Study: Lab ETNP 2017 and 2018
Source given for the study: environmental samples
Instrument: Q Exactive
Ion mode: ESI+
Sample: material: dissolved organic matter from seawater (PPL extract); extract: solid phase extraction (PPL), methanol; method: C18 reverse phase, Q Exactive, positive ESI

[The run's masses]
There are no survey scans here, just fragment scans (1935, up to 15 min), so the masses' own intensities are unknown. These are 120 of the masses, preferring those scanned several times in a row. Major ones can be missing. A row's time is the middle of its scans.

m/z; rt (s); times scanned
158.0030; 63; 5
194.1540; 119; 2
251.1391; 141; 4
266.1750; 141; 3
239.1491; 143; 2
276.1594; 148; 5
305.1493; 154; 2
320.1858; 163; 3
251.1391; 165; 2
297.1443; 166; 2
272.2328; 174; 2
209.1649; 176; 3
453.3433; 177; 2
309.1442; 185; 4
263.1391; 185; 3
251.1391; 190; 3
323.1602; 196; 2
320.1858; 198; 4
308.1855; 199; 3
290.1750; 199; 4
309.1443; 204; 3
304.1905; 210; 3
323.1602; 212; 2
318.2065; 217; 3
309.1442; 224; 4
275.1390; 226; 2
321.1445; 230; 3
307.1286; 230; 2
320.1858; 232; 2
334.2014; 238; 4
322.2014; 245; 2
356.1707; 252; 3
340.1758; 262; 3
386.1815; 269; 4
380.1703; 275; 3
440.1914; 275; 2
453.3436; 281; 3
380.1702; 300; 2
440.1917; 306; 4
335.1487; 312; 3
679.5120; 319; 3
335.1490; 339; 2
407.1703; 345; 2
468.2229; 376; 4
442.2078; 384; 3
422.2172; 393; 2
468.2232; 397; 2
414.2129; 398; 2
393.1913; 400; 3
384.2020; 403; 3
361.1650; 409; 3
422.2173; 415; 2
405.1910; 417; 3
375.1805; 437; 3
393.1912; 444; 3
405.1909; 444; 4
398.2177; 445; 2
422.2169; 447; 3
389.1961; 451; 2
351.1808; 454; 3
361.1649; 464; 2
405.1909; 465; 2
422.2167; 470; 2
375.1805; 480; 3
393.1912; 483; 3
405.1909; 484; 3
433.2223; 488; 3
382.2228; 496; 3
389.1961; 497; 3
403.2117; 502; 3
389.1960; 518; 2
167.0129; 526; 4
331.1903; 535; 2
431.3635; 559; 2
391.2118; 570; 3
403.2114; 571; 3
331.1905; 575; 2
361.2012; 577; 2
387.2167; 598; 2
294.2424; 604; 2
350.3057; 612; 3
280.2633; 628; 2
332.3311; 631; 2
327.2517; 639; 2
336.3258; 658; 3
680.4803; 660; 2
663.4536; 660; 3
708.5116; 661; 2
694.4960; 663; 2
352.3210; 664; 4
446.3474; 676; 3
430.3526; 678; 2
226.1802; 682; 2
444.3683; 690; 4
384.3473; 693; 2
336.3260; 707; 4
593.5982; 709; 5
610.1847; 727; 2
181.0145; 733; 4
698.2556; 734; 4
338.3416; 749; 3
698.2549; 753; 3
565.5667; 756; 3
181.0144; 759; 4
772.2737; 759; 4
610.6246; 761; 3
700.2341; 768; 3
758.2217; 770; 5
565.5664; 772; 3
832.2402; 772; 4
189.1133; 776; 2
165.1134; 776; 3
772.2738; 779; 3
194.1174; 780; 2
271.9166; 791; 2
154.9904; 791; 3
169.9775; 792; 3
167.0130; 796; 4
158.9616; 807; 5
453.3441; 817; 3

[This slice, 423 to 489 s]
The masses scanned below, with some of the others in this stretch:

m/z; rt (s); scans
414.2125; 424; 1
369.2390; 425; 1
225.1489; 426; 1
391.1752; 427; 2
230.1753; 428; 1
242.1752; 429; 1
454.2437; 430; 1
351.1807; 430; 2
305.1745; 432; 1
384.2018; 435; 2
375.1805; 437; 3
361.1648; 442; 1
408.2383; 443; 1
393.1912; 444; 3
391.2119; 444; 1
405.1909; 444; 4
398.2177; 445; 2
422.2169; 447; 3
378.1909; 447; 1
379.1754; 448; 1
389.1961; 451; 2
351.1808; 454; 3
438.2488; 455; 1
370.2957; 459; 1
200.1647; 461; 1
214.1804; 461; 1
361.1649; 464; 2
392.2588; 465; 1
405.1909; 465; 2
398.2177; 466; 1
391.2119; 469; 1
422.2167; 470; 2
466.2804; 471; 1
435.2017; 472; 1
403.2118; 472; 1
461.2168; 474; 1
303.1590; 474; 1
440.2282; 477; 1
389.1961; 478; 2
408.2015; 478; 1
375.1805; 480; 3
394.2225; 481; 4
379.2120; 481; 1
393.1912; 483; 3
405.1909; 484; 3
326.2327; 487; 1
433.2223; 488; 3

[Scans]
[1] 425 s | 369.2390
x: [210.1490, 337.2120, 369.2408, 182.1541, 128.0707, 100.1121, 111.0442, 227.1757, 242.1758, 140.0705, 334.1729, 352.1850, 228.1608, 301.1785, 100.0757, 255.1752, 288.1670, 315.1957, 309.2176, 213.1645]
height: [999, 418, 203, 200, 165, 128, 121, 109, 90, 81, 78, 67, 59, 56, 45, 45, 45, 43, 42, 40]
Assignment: Tentative composition C19H33N2O5+.
Peak assignments:
m/z 369.2408 precursor
m/z 337.2120 C18H29N2O4+ loss of CH4O
m/z 309.2176 C17H29N2O3+ loss of C2H4O2
m/z 255.1752 C18H23O+
m/z 242.1758 C13H24NO3+
m/z 227.1757 C12H23N2O2+
m/z 213.1645 C16H21+
m/z 210.1490 C12H20NO2+
m/z 182.1541 C11H20NO+
m/z 140.0705 C7H10NO2+
m/z 128.0707 C6H10NO2+
m/z 111.0442 C6H7O2+
m/z 100.1121 C6H14N+
m/z 100.0757 C5H10NO+

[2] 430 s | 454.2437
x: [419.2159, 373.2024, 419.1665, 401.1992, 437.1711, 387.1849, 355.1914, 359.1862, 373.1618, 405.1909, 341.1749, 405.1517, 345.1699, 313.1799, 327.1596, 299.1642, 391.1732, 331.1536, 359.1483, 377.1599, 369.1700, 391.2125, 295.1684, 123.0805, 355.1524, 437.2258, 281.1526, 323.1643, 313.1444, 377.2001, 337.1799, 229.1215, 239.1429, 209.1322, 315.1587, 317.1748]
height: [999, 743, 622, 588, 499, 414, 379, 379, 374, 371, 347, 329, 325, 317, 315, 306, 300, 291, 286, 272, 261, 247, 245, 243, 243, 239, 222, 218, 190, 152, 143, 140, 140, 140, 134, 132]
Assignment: Likely formula C23H32O8 ([M+NH4]+, ion C23H36NO8+).
Peak assignments:
m/z 405.1909 C22H29O7+
m/z 391.2125 C22H31O6+ loss of CH5NO2
m/z 391.1732 C21H27O7+
m/z 377.1599 C20H25O7+
m/z 373.2024 C22H29O5+
m/z 369.1700 C22H25O5+
m/z 359.1862 C21H27O5+
m/z 359.1483 C20H23O6+
m/z 355.1914 C22H27O4+
m/z 355.1524 C21H23O5+
m/z 345.1699 C20H25O5+
m/z 341.1749 C21H25O4+
m/z 337.1799 C22H25O3+
m/z 327.1596 C20H23O4+
m/z 323.1643 C21H23O3+
m/z 317.1748 C19H25O4+
m/z 313.1799 C20H25O3+
m/z 295.1684 C20H23O2+
m/z 239.1429 C17H19O+
m/z 229.1215 C15H17O2+
m/z 209.1322 C16H17+
m/z 123.0805 C8H11O+

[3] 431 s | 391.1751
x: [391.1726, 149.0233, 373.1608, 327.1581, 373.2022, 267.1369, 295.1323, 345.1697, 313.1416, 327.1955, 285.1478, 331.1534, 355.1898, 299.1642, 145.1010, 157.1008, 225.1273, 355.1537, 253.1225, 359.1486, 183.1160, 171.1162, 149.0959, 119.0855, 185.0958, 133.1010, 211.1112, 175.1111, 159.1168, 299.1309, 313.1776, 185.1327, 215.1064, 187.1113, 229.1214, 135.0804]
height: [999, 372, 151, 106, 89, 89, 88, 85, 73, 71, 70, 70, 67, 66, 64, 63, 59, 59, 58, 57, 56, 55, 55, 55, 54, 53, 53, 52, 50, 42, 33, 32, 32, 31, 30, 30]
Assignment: Precursor loses 2 H2O to 355.1537, CH2O2 to 345.1697, C2H4O2 to 331.1534, CH2O2 + H2O to 327.1581. Fragments with one fitting formula: 171.1162 C13H15+, 159.1168 C12H15+, 157.1008 C12H13+, 149.0959 C10H13O+, 145.1010 C11H13+, 135.0804 C9H11O+, 133.1010 C10H13+, 119.0855 C9H11+. No formula scored well. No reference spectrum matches.

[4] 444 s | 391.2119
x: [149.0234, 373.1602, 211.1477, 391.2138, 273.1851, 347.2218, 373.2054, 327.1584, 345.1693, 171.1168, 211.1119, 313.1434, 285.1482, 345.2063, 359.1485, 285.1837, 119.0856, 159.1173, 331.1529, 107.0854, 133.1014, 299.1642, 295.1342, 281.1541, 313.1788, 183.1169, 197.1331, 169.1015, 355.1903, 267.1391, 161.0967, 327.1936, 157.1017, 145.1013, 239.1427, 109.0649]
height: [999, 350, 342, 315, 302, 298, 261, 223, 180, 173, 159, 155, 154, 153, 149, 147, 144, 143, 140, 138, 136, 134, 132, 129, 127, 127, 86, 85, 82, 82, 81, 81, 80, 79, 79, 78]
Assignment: Likely formula C22H30O6 ([M+H]+, ion C22H31O6+).
Peak assignments:
m/z 391.2138 precursor
m/z 355.1903 C22H27O4+ loss of 2 H2O
m/z 347.2218 C21H31O4+ loss of CO2
m/z 345.2063 C21H29O4+ loss of CH2O2
m/z 345.1693 C20H25O5+ loss of C2H6O
m/z 331.1529 C19H23O5+ loss of C3H8O
m/z 327.1584 C20H23O4+
m/z 313.1788 C20H25O3+ loss of C2H6O3
m/z 313.1434 C19H21O4+
m/z 299.1642 C19H23O3+ loss of C3H8O3
m/z 295.1342 C19H19O3+
m/z 285.1837 C19H25O2+
m/z 285.1482 C18H21O3+
m/z 281.1541 C19H21O2+
m/z 273.1851 C18H25O2+
m/z 239.1427 C17H19O+
m/z 211.1477 C16H19+
m/z 211.1119 C15H15O+
m/z 197.1331 C15H17+
m/z 183.1169 C14H15+
m/z 171.1168 C13H15+
m/z 169.1015 C13H13+
m/z 161.0967 C11H13O+
m/z 159.1173 C12H15+
m/z 157.1017 C12H13+
m/z 149.0234 C8H5O3+
m/z 145.1013 C11H13+
m/z 133.1014 C10H13+
m/z 119.0856 C9H11+
m/z 109.0649 C7H9O+
m/z 107.0854 C8H11+

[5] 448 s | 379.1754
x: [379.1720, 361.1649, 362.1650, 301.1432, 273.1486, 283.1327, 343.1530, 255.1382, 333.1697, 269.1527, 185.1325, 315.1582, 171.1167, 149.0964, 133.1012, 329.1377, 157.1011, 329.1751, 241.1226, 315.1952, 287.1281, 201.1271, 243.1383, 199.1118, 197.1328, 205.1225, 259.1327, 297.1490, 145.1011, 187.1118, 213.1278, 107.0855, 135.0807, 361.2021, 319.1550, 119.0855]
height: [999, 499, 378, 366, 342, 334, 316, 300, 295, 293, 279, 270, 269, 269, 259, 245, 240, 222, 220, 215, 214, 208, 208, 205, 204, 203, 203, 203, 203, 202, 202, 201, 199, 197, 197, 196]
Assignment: Precursor loses H2O to 361.1649, 2 H2O to 343.1530, CH2O2 to 333.1697, CH2O2 + H2O to 315.1582. Fragments with one fitting formula: 171.1167 C13H15+, 157.1011 C12H13+, 149.0964 C10H13O+, 145.1011 C11H13+, 135.0807 C9H11O+, 133.1012 C10H13+, 119.0855 C9H11+, 107.0855 C8H11+. No formula scored well. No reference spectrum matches.

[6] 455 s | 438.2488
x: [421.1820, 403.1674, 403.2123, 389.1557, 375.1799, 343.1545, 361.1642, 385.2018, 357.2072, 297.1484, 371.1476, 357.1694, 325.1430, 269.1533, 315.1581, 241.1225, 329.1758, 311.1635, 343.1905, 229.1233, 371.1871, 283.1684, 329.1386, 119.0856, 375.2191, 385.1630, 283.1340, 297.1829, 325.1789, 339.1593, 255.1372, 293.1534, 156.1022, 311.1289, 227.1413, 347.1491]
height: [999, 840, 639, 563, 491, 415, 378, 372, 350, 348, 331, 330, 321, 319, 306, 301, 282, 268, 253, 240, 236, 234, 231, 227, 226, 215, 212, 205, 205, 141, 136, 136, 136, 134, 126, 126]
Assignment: Likely formula C23H32O7 ([M+NH4]+, ion C23H36NO7+).
Peak assignments:
m/z 403.2123 C23H31O6+ loss of H2O + NH3
m/z 385.2018 C23H29O5+ loss of 2 H2O + NH3
m/z 375.1799 C21H27O6+
m/z 361.1642 C20H25O6+
m/z 357.2072 C22H29O4+
m/z 357.1694 C21H25O5+
m/z 343.1905 C21H27O4+
m/z 343.1545 C20H23O5+
m/z 339.1593 C21H23O4+
m/z 329.1758 C20H25O4+
m/z 325.1789 C21H25O3+
m/z 325.1430 C20H21O4+
m/z 311.1635 C20H23O3+
m/z 293.1534 C20H21O2+
m/z 229.1233 C15H17O2+
m/z 156.1022 C8H14NO2+
m/z 119.0856 C9H11+

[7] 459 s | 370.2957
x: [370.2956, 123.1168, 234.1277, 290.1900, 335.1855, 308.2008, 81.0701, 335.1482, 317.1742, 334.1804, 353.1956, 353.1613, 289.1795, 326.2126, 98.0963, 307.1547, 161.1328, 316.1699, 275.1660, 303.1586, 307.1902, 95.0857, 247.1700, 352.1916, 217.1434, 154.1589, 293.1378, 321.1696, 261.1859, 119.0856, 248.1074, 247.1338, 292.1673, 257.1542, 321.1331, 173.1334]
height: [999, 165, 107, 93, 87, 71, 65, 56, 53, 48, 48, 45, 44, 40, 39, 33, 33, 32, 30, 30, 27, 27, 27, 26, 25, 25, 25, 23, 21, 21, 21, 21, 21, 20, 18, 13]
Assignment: Composition C21H40NO4+; not identified further.

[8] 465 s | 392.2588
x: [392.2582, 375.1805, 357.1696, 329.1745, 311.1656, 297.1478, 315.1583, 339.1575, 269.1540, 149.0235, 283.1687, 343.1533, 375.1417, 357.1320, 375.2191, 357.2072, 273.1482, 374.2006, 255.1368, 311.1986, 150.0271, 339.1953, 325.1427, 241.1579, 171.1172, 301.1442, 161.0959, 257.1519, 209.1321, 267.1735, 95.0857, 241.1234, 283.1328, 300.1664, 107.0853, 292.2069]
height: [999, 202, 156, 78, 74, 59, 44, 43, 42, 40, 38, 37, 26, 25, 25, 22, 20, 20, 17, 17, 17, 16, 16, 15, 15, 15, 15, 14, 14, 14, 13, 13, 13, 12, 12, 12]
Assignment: Fragments with one fitting formula: 171.1172 C13H15+, 107.0853 C8H11+, 95.0857 C7H11+. No formula scored well. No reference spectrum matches.

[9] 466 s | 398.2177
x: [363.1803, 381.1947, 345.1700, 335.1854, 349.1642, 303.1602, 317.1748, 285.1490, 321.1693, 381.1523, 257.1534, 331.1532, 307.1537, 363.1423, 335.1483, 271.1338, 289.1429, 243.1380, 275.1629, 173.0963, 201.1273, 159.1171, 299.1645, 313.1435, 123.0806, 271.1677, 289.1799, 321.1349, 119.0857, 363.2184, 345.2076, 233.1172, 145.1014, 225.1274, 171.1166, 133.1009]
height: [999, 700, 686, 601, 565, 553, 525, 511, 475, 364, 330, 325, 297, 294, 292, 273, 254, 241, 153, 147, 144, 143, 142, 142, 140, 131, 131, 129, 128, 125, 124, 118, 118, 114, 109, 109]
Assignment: Likely formula C20H28O7 ([M+NH4]+, ion C20H32NO7+).
Peak assignments:
m/z 363.1803 C20H27O6+ loss of H2O + NH3
m/z 349.1642 C19H25O6+
m/z 345.1700 C20H25O5+ loss of 2 H2O + NH3
m/z 335.1854 C19H27O5+ loss of CH5NO2
m/z 335.1483 C18H23O6+
m/z 331.1532 C19H23O5+
m/z 321.1693 C18H25O5+ loss of C2H7NO2
m/z 317.1748 C19H25O4+
m/z 313.1435 C19H21O4+
m/z 307.1537 C17H23O5+ loss of C3H9NO2
m/z 303.1602 C18H23O4+
m/z 299.1645 C19H23O3+
m/z 289.1799 C18H25O3+
m/z 289.1429 C17H21O4+
m/z 285.1490 C18H21O3+
m/z 275.1629 C17H23O3+
m/z 271.1338 C17H19O3+
m/z 257.1534 C17H21O2+
m/z 233.1172 C14H17O3+
m/z 201.1273 C14H17O+
m/z 173.0963 C12H13O+
m/z 171.1166 C13H15+
m/z 159.1171 C12H15+
m/z 145.1014 C11H13+
m/z 133.1009 C10H13+
m/z 123.0806 C8H11O+
m/z 119.0857 C9H11+

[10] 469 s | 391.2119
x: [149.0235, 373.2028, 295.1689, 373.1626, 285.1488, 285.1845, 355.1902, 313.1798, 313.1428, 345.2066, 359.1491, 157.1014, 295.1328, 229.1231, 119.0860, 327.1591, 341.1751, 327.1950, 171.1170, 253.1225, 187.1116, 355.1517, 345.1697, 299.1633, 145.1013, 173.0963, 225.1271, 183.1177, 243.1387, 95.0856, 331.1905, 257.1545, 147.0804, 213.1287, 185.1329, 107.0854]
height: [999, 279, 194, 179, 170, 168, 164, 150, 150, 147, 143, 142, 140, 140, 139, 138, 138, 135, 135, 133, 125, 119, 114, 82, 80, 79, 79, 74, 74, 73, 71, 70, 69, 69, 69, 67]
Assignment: Composition C22H31O6+; not identified further.
Peak assignments:
m/z 355.1902 C22H27O4+ loss of 2 H2O
m/z 345.2066 C21H29O4+ loss of CH2O2
m/z 345.1697 C20H25O5+ loss of C2H6O
m/z 341.1751 C21H25O4+
m/z 331.1905 C20H27O4+ loss of C2H4O2
m/z 327.1950 C21H27O3+ loss of CH2O2 + H2O
m/z 327.1591 C20H23O4+
m/z 313.1798 C20H25O3+ loss of C2H6O3
m/z 313.1428 C19H21O4+
m/z 299.1633 C19H23O3+ loss of C3H8O3
m/z 295.1689 C20H23O2+
m/z 295.1328 C19H19O3+
m/z 285.1845 C19H25O2+
m/z 285.1488 C18H21O3+
m/z 257.1545 C17H21O2+
m/z 243.1387 C16H19O2+
m/z 229.1231 C15H17O2+
m/z 225.1271 C16H17O+
m/z 187.1116 C13H15O+
m/z 185.1329 C14H17+
m/z 183.1177 C14H15+
m/z 173.0963 C12H13O+
m/z 171.1170 C13H15+
m/z 157.1014 C12H13+
m/z 149.0235 C8H5O3+
m/z 147.0804 C10H11O+
m/z 145.1013 C11H13+
m/z 119.0860 C9H11+
m/z 107.0854 C8H11+
m/z 95.0856 C7H11+

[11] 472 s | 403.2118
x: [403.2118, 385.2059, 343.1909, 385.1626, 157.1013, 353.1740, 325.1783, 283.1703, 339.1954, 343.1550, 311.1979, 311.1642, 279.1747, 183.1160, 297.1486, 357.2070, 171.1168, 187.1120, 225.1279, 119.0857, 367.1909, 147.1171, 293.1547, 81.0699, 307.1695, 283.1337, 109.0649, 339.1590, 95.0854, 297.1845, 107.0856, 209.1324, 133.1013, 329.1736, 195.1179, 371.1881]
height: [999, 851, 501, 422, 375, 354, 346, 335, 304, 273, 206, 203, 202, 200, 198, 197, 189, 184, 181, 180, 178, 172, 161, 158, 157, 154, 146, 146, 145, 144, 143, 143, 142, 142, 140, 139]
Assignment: Composition C23H31O6+; not identified further.
Peak assignments:
m/z 403.2118 precursor
m/z 367.1909 C23H27O4+ loss of 2 H2O
m/z 357.2070 C22H29O4+ loss of CH2O2
m/z 353.1740 C22H25O4+
m/z 343.1909 C21H27O4+ loss of C2H4O2
m/z 343.1550 C20H23O5+ loss of C3H8O
m/z 339.1954 C22H27O3+ loss of CH2O2 + H2O
m/z 339.1590 C21H23O4+
m/z 329.1736 C20H25O4+ loss of C3H6O2
m/z 325.1783 C21H25O3+ loss of C2H6O3
m/z 311.1642 C20H23O3+ loss of C3H8O3
m/z 307.1695 C21H23O2+
m/z 297.1845 C20H25O2+
m/z 297.1486 C19H21O3+
m/z 293.1547 C20H21O2+
m/z 283.1703 C19H23O2+
m/z 283.1337 C18H19O3+
m/z 279.1747 C20H23O+
m/z 225.1279 C16H17O+
m/z 209.1324 C16H17+
m/z 187.1120 C13H15O+
m/z 183.1160 C14H15+
m/z 171.1168 C13H15+
m/z 157.1013 C12H13+
m/z 147.1171 C11H15+
m/z 133.1013 C10H13+
m/z 119.0857 C9H11+
m/z 109.0649 C7H9O+
m/z 107.0856 C8H11+
m/z 95.0854 C7H11+
m/z 81.0699 C6H9+

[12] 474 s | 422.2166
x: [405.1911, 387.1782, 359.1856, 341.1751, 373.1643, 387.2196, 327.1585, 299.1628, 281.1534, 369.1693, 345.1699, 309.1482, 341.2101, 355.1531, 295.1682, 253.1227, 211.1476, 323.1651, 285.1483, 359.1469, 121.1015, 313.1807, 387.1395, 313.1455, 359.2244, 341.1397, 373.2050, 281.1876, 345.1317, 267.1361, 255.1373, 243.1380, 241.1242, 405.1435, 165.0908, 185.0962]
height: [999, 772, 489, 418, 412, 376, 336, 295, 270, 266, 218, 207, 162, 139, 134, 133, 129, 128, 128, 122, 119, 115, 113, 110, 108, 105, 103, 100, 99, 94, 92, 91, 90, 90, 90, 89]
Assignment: Likely formula C22H28O7 ([M+NH4]+, ion C22H32NO7+).
Peak assignments:
m/z 405.1911 C22H29O7+ loss of NH3
m/z 373.1643 C21H25O6+
m/z 369.1693 C22H25O5+ loss of 2 H2O + NH3
m/z 359.1856 C21H27O5+ loss of CH5NO2
m/z 355.1531 C21H23O5+
m/z 345.1699 C20H25O5+ loss of C2H7NO2
m/z 345.1317 C19H21O6+
m/z 341.1751 C21H25O4+
m/z 341.1397 C20H21O5+
m/z 327.1585 C20H23O4+
m/z 323.1651 C21H23O3+
m/z 313.1807 C20H25O3+
m/z 309.1482 C20H21O3+
m/z 299.1628 C19H23O3+
m/z 295.1682 C20H23O2+
m/z 285.1483 C18H21O3+
m/z 281.1534 C19H21O2+
m/z 255.1373 C17H19O2+
m/z 243.1380 C16H19O2+
m/z 211.1476 C16H19+
m/z 185.0962 C13H13O+
m/z 165.0908 C10H13O2+
m/z 121.1015 C9H13+

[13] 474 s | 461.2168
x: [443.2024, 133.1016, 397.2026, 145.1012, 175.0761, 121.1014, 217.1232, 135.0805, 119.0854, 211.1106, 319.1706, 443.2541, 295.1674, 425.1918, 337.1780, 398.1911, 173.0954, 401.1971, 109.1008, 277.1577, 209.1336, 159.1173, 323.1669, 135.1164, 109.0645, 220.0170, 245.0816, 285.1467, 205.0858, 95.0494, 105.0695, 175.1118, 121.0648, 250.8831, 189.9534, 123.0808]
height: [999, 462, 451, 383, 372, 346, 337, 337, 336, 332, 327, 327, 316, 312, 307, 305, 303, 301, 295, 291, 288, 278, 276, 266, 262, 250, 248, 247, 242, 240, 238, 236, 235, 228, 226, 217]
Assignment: Fragments with one fitting formula: 159.1173 C12H15+, 145.1012 C11H13+, 135.1164 C10H15+, 135.0805 C9H11O+, 133.1016 C10H13+, 123.0808 C8H11O+, 121.1014 C9H13+, 121.0648 C8H9O+, 119.0854 C9H11+, 109.1008 C8H13+, 105.0695 C8H9+, 95.0494 C6H7O+. No formula scored well. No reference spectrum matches.

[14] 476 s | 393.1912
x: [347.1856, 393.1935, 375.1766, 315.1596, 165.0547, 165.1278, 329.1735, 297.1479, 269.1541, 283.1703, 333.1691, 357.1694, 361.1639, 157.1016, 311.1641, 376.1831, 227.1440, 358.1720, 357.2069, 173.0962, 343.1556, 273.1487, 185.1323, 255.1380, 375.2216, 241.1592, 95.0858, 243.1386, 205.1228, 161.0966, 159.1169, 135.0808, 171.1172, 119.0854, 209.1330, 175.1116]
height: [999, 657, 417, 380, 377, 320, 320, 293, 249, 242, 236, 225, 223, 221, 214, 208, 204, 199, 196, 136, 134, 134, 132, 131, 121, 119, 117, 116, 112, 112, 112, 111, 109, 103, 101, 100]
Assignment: Precursor loses CH4O to 361.1639, 2 H2O to 357.1694, CH2O2 to 347.1856, C2H4O2 to 333.1691. Fragments with one fitting formula: 171.1172 C13H15+, 165.1278 C11H17O+, 159.1169 C12H15+, 157.1016 C12H13+, 135.0808 C9H11O+, 119.0854 C9H11+, 95.0858 C7H11+. No formula scored well. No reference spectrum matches.

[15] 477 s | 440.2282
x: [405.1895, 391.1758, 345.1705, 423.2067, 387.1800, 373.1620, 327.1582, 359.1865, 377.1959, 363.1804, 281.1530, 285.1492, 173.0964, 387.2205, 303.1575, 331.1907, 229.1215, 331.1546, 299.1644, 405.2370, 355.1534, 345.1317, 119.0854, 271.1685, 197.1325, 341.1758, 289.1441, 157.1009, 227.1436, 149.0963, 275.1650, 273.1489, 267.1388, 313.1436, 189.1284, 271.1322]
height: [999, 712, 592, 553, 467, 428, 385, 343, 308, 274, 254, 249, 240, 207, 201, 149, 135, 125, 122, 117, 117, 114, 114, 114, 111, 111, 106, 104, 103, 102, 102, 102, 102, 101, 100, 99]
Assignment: Likely formula C22H30O8 ([M+NH4]+, ion C22H34NO8+).
Peak assignments:
m/z 405.1895 C22H29O7+ loss of H2O + NH3
m/z 391.1758 C21H27O7+
m/z 387.1800 C22H27O6+ loss of 2 H2O + NH3
m/z 377.1959 C21H29O6+ loss of CH5NO2
m/z 363.1804 C20H27O6+ loss of C2H7NO2
m/z 359.1865 C21H27O5+
m/z 355.1534 C21H23O5+
m/z 345.1705 C20H25O5+
m/z 345.1317 C19H21O6+
m/z 341.1758 C21H25O4+
m/z 331.1907 C20H27O4+
m/z 331.1546 C19H23O5+
m/z 327.1582 C20H23O4+
m/z 313.1436 C19H21O4+
m/z 299.1644 C19H23O3+
m/z 289.1441 C17H21O4+
m/z 281.1530 C19H21O2+
m/z 275.1650 C17H23O3+
m/z 273.1489 C17H21O3+
m/z 271.1685 C18H23O2+
m/z 229.1215 C15H17O2+
m/z 227.1436 C16H19O+
m/z 197.1325 C15H17+
m/z 173.0964 C12H13O+
m/z 157.1009 C12H13+
m/z 149.0963 C10H13O+
m/z 119.0854 C9H11+

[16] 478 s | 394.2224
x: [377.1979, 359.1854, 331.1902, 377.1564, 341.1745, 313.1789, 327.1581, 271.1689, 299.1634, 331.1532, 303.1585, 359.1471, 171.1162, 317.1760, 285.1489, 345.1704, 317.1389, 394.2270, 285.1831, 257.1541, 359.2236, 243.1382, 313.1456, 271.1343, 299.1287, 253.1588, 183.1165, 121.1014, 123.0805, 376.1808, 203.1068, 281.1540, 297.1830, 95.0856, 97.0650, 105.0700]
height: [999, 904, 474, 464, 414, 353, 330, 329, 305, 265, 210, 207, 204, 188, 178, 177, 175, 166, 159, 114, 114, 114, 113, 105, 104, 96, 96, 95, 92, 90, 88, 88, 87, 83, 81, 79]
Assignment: Likely formula C21H28O6 ([M+NH4]+, ion C21H32NO6+).
Peak assignments:
m/z 394.2270 precursor
m/z 359.1854 C21H27O5+ loss of H2O + NH3
m/z 345.1704 C20H25O5+
m/z 341.1745 C21H25O4+ loss of 2 H2O + NH3
m/z 331.1902 C20H27O4+ loss of CH5NO2
m/z 331.1532 C19H23O5+
m/z 327.1581 C20H23O4+
m/z 317.1760 C19H25O4+ loss of C2H7NO2
m/z 317.1389 C18H21O5+
m/z 313.1789 C20H25O3+
m/z 303.1585 C18H23O4+ loss of C3H9NO2
m/z 299.1634 C19H23O3+
m/z 299.1287 C18H19O4+
m/z 285.1489 C18H21O3+
m/z 281.1540 C19H21O2+
m/z 271.1689 C18H23O2+
m/z 257.1541 C17H21O2+
m/z 253.1588 C18H21O+
m/z 243.1382 C16H19O2+
m/z 203.1068 C13H15O2+
m/z 183.1165 C14H15+
m/z 171.1162 C13H15+
m/z 123.0805 C8H11O+
m/z 121.1014 C9H13+
m/z 105.0700 C8H9+
m/z 97.0650 C6H9O+
m/z 95.0856 C7H11+

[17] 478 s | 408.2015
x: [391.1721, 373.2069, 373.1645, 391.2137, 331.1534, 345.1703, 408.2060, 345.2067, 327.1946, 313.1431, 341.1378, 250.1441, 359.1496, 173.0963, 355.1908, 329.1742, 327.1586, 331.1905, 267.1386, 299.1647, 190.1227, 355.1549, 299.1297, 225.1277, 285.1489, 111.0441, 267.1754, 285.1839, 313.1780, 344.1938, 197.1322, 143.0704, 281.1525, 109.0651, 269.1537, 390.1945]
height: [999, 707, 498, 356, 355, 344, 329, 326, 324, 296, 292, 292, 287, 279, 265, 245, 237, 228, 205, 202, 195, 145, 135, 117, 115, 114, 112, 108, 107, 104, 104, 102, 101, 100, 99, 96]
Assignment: Composition C21H30NO7+; not identified further.
Peak assignments:
m/z 408.2060 precursor
m/z 373.1645 C21H25O6+ loss of H2O + NH3
m/z 359.1496 C20H23O6+
m/z 355.1549 C21H23O5+ loss of 2 H2O + NH3
m/z 345.1703 C20H25O5+ loss of CH5NO2
m/z 341.1378 C20H21O5+
m/z 331.1905 C20H27O4+ loss of CH3NO3
m/z 331.1534 C19H23O5+ loss of C2H7NO2
m/z 329.1742 C20H25O4+ loss of CH5NO3
m/z 327.1586 C20H23O4+
m/z 313.1431 C19H21O4+
m/z 299.1647 C19H23O3+
m/z 285.1839 C19H25O2+
m/z 285.1489 C18H21O3+
m/z 281.1525 C19H21O2+
m/z 269.1537 C18H21O2+
m/z 267.1754 C19H23O+
m/z 267.1386 C18H19O2+
m/z 250.1441 C14H20NO3+
m/z 225.1277 C16H17O+
m/z 197.1322 C15H17+
m/z 190.1227 C12H16NO+
m/z 173.0963 C12H13O+
m/z 143.0704 C7H11O3+
m/z 111.0441 C6H7O2+
m/z 109.0651 C7H9O+

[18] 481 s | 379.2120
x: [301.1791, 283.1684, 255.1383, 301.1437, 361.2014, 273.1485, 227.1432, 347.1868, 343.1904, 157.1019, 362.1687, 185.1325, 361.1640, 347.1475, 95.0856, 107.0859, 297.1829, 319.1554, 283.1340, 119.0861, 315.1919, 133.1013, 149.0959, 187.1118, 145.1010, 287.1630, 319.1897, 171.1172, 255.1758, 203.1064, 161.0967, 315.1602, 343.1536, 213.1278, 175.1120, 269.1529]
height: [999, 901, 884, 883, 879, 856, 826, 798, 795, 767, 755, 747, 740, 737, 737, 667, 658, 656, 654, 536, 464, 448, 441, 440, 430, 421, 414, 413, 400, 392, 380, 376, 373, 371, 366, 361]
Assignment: Composition C21H31O6+; not identified further.
Peak assignments:
m/z 361.2014 C21H29O5+ loss of H2O
m/z 347.1868 C20H27O5+ loss of CH4O
m/z 343.1904 C21H27O4+ loss of 2 H2O
m/z 319.1897 C19H27O4+ loss of C2H4O2
m/z 319.1554 C18H23O5+ loss of C3H8O
m/z 315.1602 C19H23O4+
m/z 301.1791 C19H25O3+ loss of C2H6O3
m/z 301.1437 C18H21O4+
m/z 287.1630 C18H23O3+ loss of C3H8O3
m/z 283.1684 C19H23O2+
m/z 283.1340 C18H19O3+
m/z 273.1485 C17H21O3+
m/z 269.1529 C18H21O2+
m/z 227.1432 C16H19O+
m/z 213.1278 C15H17O+
m/z 203.1064 C13H15O2+
m/z 187.1118 C13H15O+
m/z 185.1325 C14H17+
m/z 175.1120 C12H15O+
m/z 171.1172 C13H15+
m/z 161.0967 C11H13O+
m/z 157.1019 C12H13+
m/z 149.0959 C10H13O+
m/z 145.1010 C11H13+
m/z 133.1013 C10H13+
m/z 119.0861 C9H11+
m/z 107.0859 C8H11+
m/z 95.0856 C7H11+

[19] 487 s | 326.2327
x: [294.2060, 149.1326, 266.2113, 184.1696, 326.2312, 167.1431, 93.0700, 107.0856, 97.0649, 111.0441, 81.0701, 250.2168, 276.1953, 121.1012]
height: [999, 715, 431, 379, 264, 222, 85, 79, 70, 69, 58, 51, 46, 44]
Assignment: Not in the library, but it fragments like FA 11:1 amide of valine offset by +42.0106 = +C2H2O. Ion C18H32NO4+, neutral C18H31NO4. The scaffold is a hypothesis.
Peak assignments:
m/z 326.2312 precursor
m/z 294.2060 C17H28NO3+ loss of CH4O
m/z 266.2113 C16H28NO2+ loss of C2H4O2
m/z 167.1431 C11H19O+
m/z 149.1326 C11H17+
m/z 121.1012 C9H13+
m/z 107.0856 C8H11+
m/z 97.0649 C6H9O+
m/z 93.0700 C7H9+
m/z 81.0701 C6H9+

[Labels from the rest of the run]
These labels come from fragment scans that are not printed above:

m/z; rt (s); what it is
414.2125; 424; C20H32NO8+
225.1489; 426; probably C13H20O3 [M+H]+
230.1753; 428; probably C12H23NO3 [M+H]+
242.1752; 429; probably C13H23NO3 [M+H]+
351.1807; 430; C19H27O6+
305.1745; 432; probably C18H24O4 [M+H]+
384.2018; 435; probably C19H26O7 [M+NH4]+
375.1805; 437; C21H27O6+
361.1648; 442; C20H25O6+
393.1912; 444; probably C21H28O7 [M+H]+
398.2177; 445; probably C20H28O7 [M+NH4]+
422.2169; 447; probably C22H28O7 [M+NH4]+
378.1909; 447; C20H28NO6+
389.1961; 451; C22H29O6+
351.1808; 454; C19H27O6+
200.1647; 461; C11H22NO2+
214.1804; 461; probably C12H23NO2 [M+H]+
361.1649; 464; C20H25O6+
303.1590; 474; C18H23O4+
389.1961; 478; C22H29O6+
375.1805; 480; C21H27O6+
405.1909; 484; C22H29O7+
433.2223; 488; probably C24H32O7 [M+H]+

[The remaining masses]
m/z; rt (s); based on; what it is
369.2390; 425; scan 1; tentatively C19H33N2O5+
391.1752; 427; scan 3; unknown
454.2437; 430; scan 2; probably C23H32O8 [M+NH4]+
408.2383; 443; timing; probably [M+NH4]+ of the molecule that gives 391.2119 (C22H30O6)
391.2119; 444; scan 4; probably C22H30O6 [M+H]+
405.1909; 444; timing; probably [M+H]+ of the molecule that gives 422.2169 (C22H28O7)
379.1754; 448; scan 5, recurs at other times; unknown (perhaps background, or a peak's tail)
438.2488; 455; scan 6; probably C23H32O7 [M+NH4]+
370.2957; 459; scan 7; probably C21H40NO4+
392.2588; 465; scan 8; unknown
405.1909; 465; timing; probably [M+H]+ of the molecule that gives 422.2167 (C22H28O7)
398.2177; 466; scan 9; probably C20H28O7 [M+NH4]+
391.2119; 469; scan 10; C22H31O6+
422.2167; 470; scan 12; probably C22H28O7 [M+NH4]+
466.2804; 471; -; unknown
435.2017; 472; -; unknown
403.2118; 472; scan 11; C23H31O6+
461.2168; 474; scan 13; unknown
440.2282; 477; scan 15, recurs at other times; probably C22H30O8 [M+NH4]+ (perhaps background, or a peak's tail)
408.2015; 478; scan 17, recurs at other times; C21H30NO7+ (perhaps background, or a peak's tail)
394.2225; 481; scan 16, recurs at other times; probably C21H28O6 [M+NH4]+ (perhaps background, or a peak's tail)
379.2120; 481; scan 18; C21H31O6+
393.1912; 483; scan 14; unknown
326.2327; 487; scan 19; C18H32NO4+

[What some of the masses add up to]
- At 444 s, 2 masses probably come from one molecule, C22H30O6: 391.2119 [M+H]+ and 408.2383 [M+NH4]+.
- At 447 s, 2 masses probably come from one molecule, C22H28O7: 422.2169 [M+NH4]+ and 405.1909 [M+H]+.
- At 470 s, 2 masses probably come from one molecule, C22H28O7: 422.2167 [M+NH4]+ and 405.1909 [M+H]+.